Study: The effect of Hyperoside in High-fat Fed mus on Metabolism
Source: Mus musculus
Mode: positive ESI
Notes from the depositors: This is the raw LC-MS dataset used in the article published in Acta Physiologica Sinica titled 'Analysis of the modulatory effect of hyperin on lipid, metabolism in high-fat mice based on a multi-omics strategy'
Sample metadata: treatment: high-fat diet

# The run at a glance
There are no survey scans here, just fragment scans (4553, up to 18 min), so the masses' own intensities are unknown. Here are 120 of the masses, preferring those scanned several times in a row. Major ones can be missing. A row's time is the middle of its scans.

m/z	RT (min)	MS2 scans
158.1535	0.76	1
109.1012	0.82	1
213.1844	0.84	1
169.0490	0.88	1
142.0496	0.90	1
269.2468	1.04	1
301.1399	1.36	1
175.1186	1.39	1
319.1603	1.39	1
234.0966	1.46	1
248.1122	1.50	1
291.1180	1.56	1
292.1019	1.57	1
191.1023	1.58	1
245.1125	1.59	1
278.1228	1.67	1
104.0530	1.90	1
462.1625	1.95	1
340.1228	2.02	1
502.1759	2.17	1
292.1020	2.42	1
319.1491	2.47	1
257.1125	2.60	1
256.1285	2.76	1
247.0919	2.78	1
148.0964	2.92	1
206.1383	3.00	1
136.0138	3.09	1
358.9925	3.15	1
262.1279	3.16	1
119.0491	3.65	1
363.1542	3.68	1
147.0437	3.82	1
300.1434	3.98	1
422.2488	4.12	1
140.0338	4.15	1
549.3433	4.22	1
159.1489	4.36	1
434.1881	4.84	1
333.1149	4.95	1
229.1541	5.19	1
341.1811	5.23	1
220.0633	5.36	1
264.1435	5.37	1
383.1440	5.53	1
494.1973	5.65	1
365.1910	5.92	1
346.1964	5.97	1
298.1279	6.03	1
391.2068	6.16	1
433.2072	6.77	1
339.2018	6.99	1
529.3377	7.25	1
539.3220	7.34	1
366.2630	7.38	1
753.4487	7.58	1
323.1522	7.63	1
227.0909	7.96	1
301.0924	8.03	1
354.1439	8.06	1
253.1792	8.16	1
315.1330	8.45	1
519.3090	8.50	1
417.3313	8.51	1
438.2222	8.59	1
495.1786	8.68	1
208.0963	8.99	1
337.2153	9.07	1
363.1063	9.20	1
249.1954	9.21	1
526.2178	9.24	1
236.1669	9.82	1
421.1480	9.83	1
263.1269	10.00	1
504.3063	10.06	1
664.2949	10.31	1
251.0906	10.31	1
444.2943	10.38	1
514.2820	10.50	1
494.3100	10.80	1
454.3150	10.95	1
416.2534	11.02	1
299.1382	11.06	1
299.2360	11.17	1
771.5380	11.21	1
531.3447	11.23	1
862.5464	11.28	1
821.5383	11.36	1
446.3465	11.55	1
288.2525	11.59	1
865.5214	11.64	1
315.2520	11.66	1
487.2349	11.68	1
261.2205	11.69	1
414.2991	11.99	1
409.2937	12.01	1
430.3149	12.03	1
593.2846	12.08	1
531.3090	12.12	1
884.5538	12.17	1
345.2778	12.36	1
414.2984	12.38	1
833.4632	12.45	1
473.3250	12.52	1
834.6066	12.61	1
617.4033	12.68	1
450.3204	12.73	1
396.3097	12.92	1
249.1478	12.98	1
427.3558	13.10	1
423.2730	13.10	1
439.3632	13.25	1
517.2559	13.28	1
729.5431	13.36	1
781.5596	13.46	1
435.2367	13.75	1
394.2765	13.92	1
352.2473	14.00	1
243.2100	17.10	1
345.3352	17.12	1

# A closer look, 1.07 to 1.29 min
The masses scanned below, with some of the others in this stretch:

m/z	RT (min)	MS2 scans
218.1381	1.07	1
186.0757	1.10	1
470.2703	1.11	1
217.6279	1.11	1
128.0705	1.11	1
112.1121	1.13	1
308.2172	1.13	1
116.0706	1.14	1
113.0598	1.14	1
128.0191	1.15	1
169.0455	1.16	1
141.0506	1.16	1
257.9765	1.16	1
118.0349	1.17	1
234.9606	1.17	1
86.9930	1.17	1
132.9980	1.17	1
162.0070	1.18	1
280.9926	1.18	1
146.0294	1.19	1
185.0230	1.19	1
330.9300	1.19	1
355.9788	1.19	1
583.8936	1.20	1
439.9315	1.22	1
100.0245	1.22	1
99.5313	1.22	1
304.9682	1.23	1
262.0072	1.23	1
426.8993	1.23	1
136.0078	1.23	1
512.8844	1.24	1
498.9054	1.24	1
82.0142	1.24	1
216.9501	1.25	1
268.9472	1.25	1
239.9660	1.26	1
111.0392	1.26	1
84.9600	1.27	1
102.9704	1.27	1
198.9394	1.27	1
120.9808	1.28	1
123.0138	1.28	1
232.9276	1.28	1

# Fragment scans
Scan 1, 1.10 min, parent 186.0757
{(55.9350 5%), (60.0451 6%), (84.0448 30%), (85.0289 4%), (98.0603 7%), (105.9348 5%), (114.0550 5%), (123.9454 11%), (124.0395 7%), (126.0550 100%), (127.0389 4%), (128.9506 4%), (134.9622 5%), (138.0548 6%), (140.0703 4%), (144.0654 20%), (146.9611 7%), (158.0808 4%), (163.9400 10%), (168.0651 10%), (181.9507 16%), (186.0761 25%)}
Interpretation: Ion formula C8H12NO4+; adduct and structure open. (p = 1.00).
Assigned peaks: 60.0451: C2H6NO+; 84.0448: C4H6NO+; 85.0289: C4H5O2+; 98.0603: C5H8NO+ loss of C3H4O3; 114.0550: C5H8NO2+ loss of C3H4O2; 124.0395: C6H6NO2+ loss of C2H6O2; 126.0550: C6H8NO2+ loss of C2H4O2; 127.0389: C6H7O3+ loss of C2H5NO; 138.0548: C7H8NO2+ loss of CH4O2; 140.0703: C7H10NO2+ loss of CH2O2; 144.0654: C6H10NO3+ loss of C2H2O; 158.0808: C7H12NO3+ loss of CO; 168.0651: C8H10NO3+ loss of H2O; 186.0761: C8H12NO4+ (precursor)
Ranked candidates for C8H13NO5 [M+H-H2O]+: 0.16 CC(=O)NC1C2OCC(O2)C(O)C1O; 0.84 something else

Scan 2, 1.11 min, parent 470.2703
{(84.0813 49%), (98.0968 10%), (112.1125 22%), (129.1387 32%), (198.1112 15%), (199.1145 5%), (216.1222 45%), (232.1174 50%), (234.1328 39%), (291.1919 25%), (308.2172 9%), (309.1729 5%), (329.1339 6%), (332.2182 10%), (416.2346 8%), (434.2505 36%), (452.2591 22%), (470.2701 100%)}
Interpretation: Tentatively O=C(CNCCCCNCCCNCC(=O)C(O)C(O)C(O)CO)C(O)C(O)C(O)CO (C19H39N3O10, [M+H]+). (p = 0.52). Likely class: Organooxygen compounds.
Assigned peaks: 84.0813: C5H10N+; 98.0968: C6H12N+; 112.1125: C7H14N+; 129.1387: C7H17N2+; 216.1222: C10H18NO4+; 232.1174: C10H18NO5+; 234.1328: C10H20NO5+; 291.1919: C13H27N2O5+; 308.2172: C13H30N3O5+; 332.2182: C15H30N3O5+; 434.2505: C19H36N3O8+ loss of 2 H2O; 452.2591: C19H38N3O9+ loss of H2O; 470.2701: C19H40N3O10+ (precursor)
Ranked candidates for C19H39N3O10 [M+H]+: 0.52 O=C(CNCCCCNCCCNCC(=O)C(O)C(O)C(O)CO)C(O)C(O)C(O)CO; 0.03 NCCCNCCCCNCC(=O)C(O)C(OC1OC(CO)C(O)C(O)C1O)C(O)CO (in silico); 0.45 something else

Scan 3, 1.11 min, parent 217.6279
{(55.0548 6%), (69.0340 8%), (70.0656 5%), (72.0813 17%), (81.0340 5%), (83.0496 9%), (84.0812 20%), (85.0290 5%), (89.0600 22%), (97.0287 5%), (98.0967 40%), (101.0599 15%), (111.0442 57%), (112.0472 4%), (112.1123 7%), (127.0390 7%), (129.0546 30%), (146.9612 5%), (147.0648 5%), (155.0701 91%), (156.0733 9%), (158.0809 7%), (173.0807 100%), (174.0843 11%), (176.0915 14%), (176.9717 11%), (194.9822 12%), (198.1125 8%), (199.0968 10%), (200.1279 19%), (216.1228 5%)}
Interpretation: No formula scored well. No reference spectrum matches.

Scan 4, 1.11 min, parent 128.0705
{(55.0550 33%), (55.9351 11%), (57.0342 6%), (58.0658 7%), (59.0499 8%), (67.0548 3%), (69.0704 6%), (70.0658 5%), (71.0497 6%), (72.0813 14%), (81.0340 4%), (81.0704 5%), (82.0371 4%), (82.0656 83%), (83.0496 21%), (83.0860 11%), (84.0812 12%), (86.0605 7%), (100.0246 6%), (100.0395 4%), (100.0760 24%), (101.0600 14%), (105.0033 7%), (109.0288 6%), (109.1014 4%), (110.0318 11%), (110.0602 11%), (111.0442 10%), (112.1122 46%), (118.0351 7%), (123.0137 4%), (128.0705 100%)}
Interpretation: Ion formula C6H10NO2+; adduct and structure open. (p = 1.00).
Assigned peaks: 55.0550: C4H7+ loss of C2H3NO2; 57.0342: C3H5O+ loss of C3H5NO; 58.0658: C3H8N+ loss of C3H2O2; 59.0499: C3H7O+ loss of C3H3NO; 67.0548: C5H7+ loss of CH3NO2; 69.0704: C5H9+ loss of CHNO2; 70.0658: C4H8N+ loss of C2H2O2; 71.0497: C4H7O+ loss of C2H3NO; 72.0813: C4H10N+ loss of C2O2; 81.0340: C5H5O+ loss of CH5NO; 82.0656: C5H8N+ loss of CH2O2; 83.0496: C5H7O+ loss of CH3NO; 84.0812: C5H10N+ loss of CO2; 86.0605: C4H8NO+ loss of C2H2O; 100.0395: C4H6NO2+ loss of C2H4; 100.0760: C5H10NO+ loss of CO; 101.0600: C5H9O2+ loss of HCN; 110.0602: C6H8NO+ loss of H2O; 111.0442: C6H7O2+ loss of NH3; 128.0705: C6H10NO2+ (precursor)

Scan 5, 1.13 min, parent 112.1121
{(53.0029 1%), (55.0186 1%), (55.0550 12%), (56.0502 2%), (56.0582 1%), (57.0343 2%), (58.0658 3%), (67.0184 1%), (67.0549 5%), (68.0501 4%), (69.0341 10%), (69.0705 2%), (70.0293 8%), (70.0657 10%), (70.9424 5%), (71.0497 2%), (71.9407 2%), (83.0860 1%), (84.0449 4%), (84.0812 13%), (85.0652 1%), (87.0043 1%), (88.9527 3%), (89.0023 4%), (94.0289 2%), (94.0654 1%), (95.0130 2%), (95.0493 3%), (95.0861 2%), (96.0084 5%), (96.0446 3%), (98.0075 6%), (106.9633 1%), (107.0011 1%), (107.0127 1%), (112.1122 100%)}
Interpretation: Ion formula probably C7H14N+.

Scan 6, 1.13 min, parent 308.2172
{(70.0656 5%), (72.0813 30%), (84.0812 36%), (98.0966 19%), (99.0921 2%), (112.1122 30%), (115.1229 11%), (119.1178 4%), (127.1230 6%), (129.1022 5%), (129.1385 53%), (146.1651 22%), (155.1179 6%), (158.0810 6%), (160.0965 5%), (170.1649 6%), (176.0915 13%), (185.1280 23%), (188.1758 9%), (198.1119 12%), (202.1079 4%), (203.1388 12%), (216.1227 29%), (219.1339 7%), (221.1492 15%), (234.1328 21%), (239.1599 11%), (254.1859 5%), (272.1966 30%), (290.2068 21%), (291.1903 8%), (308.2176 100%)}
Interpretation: Likely formula C13H29N3O5 ([M+H]+, ion C13H30N3O5+). (p = 0.95). Likely class: Organooxygen compounds.
Assigned peaks: 70.0656: C4H8N+; 72.0813: C4H10N+; 84.0812: C5H10N+; 98.0966: C6H12N+; 99.0921: C5H11N2+; 112.1122: C7H14N+; 115.1229: C6H15N2+; 119.1178: C5H15N2O+; 127.1230: C7H15N2+; 129.1022: C6H13N2O+; 129.1385: C7H17N2+; 146.1651: C7H20N3+; 155.1179: C8H15N2O+; 158.0810: C7H12NO3+; 160.0965: C7H14NO3+; 170.1649: C9H20N3+; 176.0915: C7H14NO4+; 188.1758: C9H22N3O+; 198.1119: C10H16NO3+; 203.1388: C9H19N2O3+; 216.1227: C10H18NO4+; 219.1339: C9H19N2O4+ loss of C4H11NO; 221.1492: C9H21N2O4+ loss of C4H9NO; 234.1328: C10H20NO5+ loss of C3H10N2; 239.1599: C9H23N2O5+ loss of C4H7N; 254.1859: C13H24N3O2+ loss of 3 H2O; 272.1966: C13H26N3O3+ loss of 2 H2O; 290.2068: C13H28N3O4+ loss of H2O; 291.1903: C13H27N2O5+ loss of NH3; 308.2176: C13H30N3O5+ (precursor)

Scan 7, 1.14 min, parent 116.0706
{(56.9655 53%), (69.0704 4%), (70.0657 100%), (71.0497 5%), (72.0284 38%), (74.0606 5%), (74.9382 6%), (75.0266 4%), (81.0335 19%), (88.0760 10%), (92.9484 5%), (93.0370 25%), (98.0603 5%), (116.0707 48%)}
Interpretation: Likely formula C5H9NO2 ([M+H]+, ion C5H10NO2+). (p = 0.92).
Assigned peaks: 70.0657: C4H8N+ loss of CH2O2; 71.0497: C4H7O+ loss of CH3NO; 74.0606: C3H8NO+ loss of C2H2O; 81.0335: C5H5O+ loss of H2O + NH3; 88.0760: C4H10NO+ loss of CO; 98.0603: C5H8NO+ loss of H2O; 116.0707: C5H10NO2+ (precursor)
Ranked candidates for C5H9NO2 [M+H]+: 0.15 Allylglycine, C=CCC(N)C(=O)O; 0.08 Proline, O=C(O)C1CCCN1; 0.04 3-amino-5-methyloxolan-2-one, CC1CC(N)C(=O)O1; 0.73 something else

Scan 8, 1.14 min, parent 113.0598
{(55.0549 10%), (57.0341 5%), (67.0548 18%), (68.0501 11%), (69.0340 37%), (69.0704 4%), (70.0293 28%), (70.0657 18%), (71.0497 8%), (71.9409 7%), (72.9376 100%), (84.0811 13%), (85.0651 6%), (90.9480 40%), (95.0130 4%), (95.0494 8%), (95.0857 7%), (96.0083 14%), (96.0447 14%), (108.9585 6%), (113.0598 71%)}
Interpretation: Neutral losses: CH2O2 to 67.0548. Small ions: 95.0494 C6H7O+, 85.0651 C5H9O+. No formula scored well. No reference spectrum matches.

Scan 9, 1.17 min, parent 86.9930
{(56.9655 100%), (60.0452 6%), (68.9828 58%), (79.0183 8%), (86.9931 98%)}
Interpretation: Neutral losses: H2O to 68.9828. No formula scored well. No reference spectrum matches.

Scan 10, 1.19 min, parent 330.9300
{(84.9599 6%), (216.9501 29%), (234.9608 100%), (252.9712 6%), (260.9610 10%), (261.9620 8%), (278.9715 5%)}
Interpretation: Likely inorganic or metal-containing ion. (p = 0.80)

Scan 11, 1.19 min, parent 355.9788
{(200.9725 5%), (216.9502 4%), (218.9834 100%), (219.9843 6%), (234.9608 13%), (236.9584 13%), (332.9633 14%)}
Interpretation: Likely inorganic or metal-containing ion. (p = 0.80)

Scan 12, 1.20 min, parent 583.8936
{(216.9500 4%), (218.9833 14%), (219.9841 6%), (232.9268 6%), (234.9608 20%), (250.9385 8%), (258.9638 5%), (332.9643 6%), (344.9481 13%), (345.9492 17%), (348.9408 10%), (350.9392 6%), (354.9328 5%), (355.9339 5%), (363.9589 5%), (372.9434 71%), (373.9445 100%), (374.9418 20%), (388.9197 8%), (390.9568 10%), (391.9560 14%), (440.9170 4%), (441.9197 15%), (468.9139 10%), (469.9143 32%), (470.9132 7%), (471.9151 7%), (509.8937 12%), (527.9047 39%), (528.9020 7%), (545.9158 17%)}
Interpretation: Likely inorganic or metal-containing ion. (p = 0.80)

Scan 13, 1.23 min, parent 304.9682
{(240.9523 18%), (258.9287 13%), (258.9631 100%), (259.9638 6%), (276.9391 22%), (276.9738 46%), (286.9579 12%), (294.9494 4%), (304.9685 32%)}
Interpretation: Likely inorganic or metal-containing ion. (p = 0.80)

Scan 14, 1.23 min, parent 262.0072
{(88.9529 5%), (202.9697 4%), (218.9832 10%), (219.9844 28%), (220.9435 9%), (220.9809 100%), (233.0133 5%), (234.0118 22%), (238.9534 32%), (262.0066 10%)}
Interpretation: Likely inorganic or metal-containing ion. (p = 0.80)

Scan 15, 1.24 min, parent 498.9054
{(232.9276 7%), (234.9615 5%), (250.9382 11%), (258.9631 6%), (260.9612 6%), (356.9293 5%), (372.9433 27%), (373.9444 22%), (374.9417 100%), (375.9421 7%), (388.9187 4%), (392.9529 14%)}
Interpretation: Likely salt cluster ion. (p = 0.80)

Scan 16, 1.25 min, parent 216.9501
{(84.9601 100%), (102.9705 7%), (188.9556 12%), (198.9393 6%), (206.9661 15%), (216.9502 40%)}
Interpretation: Likely inorganic or metal-containing ion. (p = 0.80)

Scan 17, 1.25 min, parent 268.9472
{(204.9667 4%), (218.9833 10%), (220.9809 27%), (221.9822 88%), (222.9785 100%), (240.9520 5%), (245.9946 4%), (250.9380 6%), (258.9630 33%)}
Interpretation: Likely inorganic or metal-containing ion. (p = 0.80)

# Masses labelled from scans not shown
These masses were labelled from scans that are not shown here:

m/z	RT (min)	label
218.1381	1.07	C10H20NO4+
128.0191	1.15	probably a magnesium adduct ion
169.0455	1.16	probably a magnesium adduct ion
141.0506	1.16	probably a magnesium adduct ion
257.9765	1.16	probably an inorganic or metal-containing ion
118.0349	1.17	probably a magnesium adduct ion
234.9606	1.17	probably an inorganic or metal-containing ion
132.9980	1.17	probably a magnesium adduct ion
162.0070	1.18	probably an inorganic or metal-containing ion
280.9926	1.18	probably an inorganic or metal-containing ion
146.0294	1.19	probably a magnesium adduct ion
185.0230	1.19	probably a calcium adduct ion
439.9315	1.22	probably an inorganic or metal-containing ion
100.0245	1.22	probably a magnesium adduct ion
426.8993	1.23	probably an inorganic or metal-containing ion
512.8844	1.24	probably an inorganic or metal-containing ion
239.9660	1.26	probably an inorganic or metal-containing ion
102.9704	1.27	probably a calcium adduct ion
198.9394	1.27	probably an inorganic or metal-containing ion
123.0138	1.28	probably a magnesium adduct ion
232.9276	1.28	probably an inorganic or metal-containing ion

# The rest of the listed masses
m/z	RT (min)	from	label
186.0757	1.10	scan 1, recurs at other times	C8H12NO4+ (perhaps background, or a peak's tail)
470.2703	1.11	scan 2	tentatively O=C(CNCCCCNCCCNCC(=O)C(O)C(O)C(O)CO)C(O)C(O)C(O)CO, C19H39N3O10 [M+H]+
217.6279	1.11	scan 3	unknown
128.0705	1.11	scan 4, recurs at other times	C6H10NO2+ (perhaps background, or a peak's tail)
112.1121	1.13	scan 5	tentatively C7H14N+
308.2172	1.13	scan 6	probably C13H29N3O5 [M+H]+
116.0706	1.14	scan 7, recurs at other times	probably C5H9NO2 [M+H]+ (perhaps background, or a peak's tail)
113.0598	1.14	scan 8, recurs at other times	unknown (perhaps background, or a peak's tail)
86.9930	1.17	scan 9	unknown
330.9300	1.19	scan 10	probably an inorganic or metal-containing ion
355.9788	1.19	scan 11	probably an inorganic or metal-containing ion
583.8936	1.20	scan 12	probably an inorganic or metal-containing ion
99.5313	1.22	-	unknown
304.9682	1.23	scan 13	probably an inorganic or metal-containing ion
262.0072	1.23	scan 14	probably an inorganic or metal-containing ion
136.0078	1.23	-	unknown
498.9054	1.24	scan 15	probably a salt cluster ion
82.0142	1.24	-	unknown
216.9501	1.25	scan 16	probably an inorganic or metal-containing ion
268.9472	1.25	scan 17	probably an inorganic or metal-containing ion
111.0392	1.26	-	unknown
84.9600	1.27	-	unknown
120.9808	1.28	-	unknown